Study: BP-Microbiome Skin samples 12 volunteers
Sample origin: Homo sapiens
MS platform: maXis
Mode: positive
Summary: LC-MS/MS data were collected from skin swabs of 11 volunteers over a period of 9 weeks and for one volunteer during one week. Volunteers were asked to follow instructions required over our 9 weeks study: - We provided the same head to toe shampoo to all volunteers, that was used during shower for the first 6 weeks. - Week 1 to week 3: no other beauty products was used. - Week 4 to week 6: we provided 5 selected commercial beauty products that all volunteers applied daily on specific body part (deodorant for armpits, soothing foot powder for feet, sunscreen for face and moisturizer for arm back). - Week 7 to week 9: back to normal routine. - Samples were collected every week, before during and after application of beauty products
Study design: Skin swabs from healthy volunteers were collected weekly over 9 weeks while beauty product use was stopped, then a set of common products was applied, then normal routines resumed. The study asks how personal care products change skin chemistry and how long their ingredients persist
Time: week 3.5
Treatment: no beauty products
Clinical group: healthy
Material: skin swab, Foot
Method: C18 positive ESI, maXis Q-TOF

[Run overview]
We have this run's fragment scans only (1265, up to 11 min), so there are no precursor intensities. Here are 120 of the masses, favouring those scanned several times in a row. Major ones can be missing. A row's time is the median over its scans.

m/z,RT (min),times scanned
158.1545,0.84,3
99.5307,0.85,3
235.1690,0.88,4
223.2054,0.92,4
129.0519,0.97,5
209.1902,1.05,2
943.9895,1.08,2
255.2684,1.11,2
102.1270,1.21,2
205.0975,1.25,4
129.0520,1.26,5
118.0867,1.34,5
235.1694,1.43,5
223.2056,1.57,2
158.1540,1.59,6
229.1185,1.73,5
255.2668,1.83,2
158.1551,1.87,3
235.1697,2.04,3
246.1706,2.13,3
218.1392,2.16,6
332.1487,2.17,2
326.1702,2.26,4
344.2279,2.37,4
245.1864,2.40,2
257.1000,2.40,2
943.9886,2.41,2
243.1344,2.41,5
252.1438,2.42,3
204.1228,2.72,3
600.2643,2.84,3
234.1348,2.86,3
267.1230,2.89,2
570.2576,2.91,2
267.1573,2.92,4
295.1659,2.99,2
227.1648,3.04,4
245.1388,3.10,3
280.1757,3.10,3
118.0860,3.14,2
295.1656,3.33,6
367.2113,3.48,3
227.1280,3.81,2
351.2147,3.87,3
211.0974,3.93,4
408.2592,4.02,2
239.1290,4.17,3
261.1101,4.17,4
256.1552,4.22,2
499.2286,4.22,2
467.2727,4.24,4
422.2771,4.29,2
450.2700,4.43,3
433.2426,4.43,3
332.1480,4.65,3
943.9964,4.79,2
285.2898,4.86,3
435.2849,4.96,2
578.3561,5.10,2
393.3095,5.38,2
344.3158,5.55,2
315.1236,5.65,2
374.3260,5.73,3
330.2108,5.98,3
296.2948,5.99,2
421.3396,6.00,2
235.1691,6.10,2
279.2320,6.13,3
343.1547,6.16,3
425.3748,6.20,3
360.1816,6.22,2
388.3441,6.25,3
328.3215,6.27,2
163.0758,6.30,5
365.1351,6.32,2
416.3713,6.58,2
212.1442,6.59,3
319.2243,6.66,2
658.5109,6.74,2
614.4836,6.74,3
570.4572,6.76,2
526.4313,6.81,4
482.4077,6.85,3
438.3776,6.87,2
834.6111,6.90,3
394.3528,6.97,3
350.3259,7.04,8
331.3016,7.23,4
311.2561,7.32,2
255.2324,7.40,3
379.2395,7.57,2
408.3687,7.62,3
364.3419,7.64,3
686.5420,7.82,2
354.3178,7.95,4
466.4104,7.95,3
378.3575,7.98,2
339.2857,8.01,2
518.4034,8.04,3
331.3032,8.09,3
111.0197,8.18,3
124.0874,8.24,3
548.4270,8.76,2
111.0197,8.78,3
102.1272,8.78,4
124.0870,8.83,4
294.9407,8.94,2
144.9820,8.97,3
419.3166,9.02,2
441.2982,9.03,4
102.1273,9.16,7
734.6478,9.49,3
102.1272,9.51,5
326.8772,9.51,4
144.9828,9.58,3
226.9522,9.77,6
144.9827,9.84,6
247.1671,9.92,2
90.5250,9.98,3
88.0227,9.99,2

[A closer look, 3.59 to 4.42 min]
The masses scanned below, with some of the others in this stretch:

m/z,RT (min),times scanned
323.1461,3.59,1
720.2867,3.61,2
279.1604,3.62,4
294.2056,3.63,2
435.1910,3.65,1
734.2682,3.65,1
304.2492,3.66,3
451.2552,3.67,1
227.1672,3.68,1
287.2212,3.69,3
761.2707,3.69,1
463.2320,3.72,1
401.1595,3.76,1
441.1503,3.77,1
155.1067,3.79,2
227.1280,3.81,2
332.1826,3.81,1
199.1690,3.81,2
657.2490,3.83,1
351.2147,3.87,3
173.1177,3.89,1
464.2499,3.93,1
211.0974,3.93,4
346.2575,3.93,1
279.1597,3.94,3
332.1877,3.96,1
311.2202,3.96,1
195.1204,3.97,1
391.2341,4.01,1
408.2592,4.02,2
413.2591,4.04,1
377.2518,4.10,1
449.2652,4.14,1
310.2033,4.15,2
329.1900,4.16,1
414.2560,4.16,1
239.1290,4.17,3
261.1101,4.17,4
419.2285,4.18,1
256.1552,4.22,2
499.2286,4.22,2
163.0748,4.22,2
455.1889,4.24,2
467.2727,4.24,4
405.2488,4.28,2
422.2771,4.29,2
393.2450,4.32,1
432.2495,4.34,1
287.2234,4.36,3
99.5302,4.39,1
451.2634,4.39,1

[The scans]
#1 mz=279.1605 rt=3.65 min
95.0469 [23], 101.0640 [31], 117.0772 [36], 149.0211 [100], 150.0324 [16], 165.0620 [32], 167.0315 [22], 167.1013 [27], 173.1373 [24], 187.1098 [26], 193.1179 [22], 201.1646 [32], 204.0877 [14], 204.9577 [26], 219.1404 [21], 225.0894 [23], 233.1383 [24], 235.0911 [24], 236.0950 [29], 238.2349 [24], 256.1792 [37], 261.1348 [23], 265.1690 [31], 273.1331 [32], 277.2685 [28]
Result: Best ion formula, uncertain: C16H23O4+. This scan alone may not settle the call. Some main peaks are unassigned, so the spectrum may be mixed.

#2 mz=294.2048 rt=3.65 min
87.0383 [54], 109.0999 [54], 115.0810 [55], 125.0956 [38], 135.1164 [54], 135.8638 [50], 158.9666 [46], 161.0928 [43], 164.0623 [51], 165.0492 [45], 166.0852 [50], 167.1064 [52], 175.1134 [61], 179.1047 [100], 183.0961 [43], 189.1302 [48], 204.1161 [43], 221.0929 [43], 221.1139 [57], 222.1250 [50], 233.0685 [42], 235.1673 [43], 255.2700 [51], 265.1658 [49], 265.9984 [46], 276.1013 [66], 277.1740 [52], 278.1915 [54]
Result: Best ion formula, uncertain: C17H28NO3+. This scan alone may not settle the call. Some main peaks are unassigned, so the spectrum may be mixed.

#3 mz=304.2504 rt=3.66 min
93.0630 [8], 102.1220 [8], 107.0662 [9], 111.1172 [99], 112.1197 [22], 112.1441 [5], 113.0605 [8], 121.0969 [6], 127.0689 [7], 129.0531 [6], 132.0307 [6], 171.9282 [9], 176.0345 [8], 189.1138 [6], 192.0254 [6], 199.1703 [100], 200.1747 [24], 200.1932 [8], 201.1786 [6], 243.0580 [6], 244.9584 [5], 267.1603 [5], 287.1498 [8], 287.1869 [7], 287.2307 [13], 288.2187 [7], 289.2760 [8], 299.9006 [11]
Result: Small ions: 111.1172 C8H15+. Ranked ion formulas (unconfirmed): C16H34NO4+, score 0.13.

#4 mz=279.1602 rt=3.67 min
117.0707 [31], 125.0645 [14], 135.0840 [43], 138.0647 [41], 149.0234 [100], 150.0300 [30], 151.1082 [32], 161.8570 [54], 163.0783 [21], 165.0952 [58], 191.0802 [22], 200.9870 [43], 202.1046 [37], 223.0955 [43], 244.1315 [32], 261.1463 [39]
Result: Best ion formula, uncertain: C16H23O4+. This scan alone may not settle the call. Some main peaks are unassigned, so the spectrum may be mixed.

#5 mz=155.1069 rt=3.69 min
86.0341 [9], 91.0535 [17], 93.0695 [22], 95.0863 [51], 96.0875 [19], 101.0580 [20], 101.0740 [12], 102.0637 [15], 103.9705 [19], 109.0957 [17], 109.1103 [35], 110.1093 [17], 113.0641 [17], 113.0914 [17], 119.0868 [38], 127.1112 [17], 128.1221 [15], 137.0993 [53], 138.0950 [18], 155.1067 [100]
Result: C9H15O2+; most likely C9H14O2 as [M+H]+. No structure assigned.

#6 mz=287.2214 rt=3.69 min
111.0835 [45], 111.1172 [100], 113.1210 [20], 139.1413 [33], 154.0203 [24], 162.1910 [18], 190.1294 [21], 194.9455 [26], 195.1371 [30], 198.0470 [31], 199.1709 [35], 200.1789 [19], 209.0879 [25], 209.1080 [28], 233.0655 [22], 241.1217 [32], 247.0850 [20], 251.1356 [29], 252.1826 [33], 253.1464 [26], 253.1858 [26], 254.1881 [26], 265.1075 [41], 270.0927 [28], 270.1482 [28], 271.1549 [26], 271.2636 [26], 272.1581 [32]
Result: Best ion formula, uncertain: C16H31O4+. Some main peaks are unassigned, so the spectrum may be mixed.

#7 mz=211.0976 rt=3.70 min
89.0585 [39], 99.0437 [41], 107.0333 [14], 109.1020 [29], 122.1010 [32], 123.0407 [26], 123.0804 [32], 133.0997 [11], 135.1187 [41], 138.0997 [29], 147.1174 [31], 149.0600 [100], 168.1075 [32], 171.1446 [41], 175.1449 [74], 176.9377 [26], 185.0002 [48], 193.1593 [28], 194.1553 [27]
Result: Best ion formula, uncertain: C11H15O4+. This scan alone may not settle the call.

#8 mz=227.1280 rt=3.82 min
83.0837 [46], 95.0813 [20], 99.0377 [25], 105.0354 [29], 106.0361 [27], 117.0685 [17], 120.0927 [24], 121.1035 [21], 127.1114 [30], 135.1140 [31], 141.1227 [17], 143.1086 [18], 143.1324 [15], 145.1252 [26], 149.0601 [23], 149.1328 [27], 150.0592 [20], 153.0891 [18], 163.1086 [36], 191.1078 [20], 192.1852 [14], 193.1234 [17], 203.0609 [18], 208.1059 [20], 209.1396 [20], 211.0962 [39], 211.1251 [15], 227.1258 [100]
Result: Best ion formula, uncertain: C12H19O4+. Some main peaks are unassigned, so the spectrum may be mixed.

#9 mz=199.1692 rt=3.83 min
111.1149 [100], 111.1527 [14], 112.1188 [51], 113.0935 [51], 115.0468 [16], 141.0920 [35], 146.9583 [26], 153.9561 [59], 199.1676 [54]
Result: Best ion formula, uncertain: C12H23O2+. Some main peaks are unassigned, so the spectrum may be mixed.

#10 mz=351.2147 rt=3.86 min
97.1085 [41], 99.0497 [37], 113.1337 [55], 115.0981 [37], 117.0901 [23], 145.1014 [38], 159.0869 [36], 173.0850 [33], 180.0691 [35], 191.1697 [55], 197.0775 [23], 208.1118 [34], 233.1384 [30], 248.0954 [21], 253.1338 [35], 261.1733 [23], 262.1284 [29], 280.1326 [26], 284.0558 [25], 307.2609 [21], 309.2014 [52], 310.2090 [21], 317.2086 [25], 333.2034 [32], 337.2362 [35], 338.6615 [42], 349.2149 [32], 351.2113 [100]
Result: Neutral losses: H2O to 333.2034. Small ions: 145.1014 C11H13+, 113.1337 C8H17+.

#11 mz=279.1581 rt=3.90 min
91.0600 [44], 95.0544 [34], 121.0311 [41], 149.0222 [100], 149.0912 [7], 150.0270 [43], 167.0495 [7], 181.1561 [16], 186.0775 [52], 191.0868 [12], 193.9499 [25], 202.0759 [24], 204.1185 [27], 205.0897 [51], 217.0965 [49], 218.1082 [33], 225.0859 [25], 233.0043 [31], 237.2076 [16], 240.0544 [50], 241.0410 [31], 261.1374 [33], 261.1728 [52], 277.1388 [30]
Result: Best ion formula, uncertain: C16H23O4+. This scan alone may not settle the call. Some main peaks are unassigned, so the spectrum may be mixed.

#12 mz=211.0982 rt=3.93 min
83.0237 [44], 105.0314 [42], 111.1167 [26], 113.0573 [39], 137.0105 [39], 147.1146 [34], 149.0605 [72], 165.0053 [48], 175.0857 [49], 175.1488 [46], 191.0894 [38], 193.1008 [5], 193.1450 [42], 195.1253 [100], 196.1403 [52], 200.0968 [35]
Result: Best ion formula, uncertain: C11H15O4+. This scan alone may not settle the call. Some main peaks are unassigned, so the spectrum may be mixed.

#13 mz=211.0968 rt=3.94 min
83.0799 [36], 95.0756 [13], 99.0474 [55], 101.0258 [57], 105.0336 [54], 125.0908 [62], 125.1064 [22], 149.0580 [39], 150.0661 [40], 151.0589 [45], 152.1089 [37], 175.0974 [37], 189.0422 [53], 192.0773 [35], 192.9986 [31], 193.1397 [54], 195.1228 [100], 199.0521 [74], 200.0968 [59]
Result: Best ion formula, uncertain: C11H15O4+. This scan alone may not settle the call. Some main peaks are unassigned, so the spectrum may be mixed.

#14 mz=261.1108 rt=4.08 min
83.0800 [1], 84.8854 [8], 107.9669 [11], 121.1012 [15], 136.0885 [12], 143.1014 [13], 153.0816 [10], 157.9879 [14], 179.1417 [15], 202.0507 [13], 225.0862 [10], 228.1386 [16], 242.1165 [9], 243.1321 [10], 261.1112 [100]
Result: Best ion formula, uncertain: C13H18NaO4+. This scan alone may not settle the call.

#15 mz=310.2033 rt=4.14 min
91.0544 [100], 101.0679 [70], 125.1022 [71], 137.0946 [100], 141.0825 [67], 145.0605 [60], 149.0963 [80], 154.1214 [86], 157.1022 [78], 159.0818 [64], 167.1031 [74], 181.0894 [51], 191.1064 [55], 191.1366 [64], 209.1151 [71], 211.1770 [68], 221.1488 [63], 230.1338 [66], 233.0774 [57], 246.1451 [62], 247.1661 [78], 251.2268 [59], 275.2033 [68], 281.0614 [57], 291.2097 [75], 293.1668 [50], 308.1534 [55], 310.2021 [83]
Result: Small ions: 91.0544 C7H7+. Ranked ion formulas (unconfirmed): C17H28NO4+, score 0.10.

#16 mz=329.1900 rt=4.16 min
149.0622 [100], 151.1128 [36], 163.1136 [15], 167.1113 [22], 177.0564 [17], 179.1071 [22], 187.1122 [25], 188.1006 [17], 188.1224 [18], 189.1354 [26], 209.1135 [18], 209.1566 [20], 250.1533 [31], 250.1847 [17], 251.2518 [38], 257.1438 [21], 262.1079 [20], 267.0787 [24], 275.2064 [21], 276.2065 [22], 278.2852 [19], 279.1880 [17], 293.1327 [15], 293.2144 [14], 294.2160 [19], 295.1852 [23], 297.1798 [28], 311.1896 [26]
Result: Neutral losses: HCl to 293.2144. Small ions: 151.1128 C10H15O+.

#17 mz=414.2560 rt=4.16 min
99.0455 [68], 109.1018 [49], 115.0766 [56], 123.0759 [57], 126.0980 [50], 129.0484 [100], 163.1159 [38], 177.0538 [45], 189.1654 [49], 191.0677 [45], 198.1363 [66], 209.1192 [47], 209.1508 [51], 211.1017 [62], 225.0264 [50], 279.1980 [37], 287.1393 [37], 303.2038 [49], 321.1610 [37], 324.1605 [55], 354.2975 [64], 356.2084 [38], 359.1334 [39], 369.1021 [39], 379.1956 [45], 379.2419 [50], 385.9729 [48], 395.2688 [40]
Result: Small ions: 115.0766 C6H11O2+, 109.1018 C8H13+.

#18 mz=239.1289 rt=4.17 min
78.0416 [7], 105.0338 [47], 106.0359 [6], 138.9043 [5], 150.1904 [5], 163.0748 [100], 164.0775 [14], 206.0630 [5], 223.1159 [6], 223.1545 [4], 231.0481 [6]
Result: C13H19O4+; most likely C13H18O4 as [M+H]+. No structure assigned. This scan alone may not settle the call.
Peak formulas, by exact mass:
  105.0338 = C7H5O+ (loss of C6H14O3)
  163.0748 = C10H11O2+ (loss of C3H8O2)
Chance of each structure for C13H18O4 [M+H]+:
  1-(2-hydroxypropoxy)propan-2-yl benzoate, CC(O)COCC(C)OC(=O)c1ccccc1 (0.17)
  1-(1-hydroxypropan-2-yloxy)propan-2-yl benzoate, CC(CO)OCC(C)OC(=O)c1ccccc1 (0.08)
  2-(2-hydroxypropoxy)propyl benzoate, CC(O)COC(C)COC(=O)c1ccccc1 (0.08)
  3-(3-hydroxypropoxy)propyl benzoate, O=C(OCCCOCCCO)c1ccccc1 (0.05)
  2-(1-hydroxypropan-2-yloxy)propyl benzoate, CC(CO)OC(C)COC(=O)c1ccccc1 (0.04)
  none of these (0.58)

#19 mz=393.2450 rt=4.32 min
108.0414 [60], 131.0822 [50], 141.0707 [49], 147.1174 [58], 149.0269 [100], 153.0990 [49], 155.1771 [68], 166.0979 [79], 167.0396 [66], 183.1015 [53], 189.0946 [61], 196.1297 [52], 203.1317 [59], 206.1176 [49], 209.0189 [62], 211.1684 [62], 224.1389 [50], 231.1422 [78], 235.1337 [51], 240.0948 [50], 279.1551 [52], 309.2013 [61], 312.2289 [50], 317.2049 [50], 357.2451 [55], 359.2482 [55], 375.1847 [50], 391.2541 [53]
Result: Small ions: 147.1174 C11H15+, 141.0707 C11H9+.

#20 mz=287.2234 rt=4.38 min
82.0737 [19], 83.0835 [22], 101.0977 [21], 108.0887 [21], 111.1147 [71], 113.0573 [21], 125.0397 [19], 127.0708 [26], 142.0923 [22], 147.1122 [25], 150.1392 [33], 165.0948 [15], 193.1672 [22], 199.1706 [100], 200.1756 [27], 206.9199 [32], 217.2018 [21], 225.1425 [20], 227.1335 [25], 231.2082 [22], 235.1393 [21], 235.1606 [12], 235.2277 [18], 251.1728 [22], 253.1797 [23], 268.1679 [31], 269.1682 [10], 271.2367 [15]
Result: Best ion formula, uncertain: C16H31O4+. Some main peaks are unassigned, so the spectrum may be mixed.

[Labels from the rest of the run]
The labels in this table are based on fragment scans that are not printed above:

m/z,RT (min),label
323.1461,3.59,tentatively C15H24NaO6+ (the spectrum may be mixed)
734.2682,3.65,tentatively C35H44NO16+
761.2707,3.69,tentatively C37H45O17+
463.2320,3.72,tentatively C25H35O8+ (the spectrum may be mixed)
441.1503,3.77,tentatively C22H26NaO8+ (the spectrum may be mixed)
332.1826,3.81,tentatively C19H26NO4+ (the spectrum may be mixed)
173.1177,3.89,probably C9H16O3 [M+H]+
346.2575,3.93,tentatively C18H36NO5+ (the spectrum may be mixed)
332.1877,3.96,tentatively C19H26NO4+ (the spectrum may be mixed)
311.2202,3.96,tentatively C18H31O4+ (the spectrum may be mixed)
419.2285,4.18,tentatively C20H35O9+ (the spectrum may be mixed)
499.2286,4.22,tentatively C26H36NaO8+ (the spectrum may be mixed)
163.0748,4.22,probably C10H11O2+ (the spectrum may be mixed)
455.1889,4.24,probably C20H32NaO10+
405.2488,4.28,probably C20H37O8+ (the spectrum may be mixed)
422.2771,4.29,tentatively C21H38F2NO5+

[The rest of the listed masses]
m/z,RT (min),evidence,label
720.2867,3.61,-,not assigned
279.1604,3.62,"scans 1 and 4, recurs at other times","tentatively C16H23O4+ (the spectrum may be mixed) (perhaps background, or a peak's tail)"
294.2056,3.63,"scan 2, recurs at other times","tentatively C17H28NO3+ (the spectrum may be mixed) (perhaps background, or a peak's tail)"
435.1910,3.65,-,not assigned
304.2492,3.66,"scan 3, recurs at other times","not assigned (perhaps background, or a peak's tail)"
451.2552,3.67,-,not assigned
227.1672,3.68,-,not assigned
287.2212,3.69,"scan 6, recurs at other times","tentatively C16H31O4+ (the spectrum may be mixed) (perhaps background, or a peak's tail)"
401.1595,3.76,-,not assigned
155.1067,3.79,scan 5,probably C9H14O2 [M+H]+
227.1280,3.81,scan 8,tentatively C12H19O4+ (the spectrum may be mixed)
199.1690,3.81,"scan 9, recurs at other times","tentatively C12H23O2+ (the spectrum may be mixed) (perhaps background, or a peak's tail)"
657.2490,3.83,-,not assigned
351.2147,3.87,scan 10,not assigned
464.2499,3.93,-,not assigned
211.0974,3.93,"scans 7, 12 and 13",tentatively C11H15O4+
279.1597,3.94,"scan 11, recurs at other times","tentatively C16H23O4+ (the spectrum may be mixed) (perhaps background, or a peak's tail)"
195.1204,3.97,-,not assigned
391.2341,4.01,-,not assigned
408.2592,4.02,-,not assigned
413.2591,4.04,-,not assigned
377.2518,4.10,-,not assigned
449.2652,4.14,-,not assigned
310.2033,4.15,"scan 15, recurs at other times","not assigned (perhaps background, or a peak's tail)"
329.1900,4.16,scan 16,not assigned
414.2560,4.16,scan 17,not assigned
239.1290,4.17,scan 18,probably C13H18O4 [M+H]+
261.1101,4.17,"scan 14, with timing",probably [M+Na]+ of the molecule that gives 239.1290 (C13H18O4)
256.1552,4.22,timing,probably [M+NH4]+ of the molecule that gives 239.1290 (C13H18O4)
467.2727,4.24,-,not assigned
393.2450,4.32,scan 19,not assigned
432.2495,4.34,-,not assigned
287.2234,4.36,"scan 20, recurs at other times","tentatively C16H31O4+ (the spectrum may be mixed) (perhaps background, or a peak's tail)"
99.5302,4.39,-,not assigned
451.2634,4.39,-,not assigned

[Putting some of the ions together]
- At 4.17 min, 3 masses probably come from one molecule, C13H18O4: 239.1290 [M+H]+, 261.1101 [M+Na]+ and 256.1552 [M+NH4]+.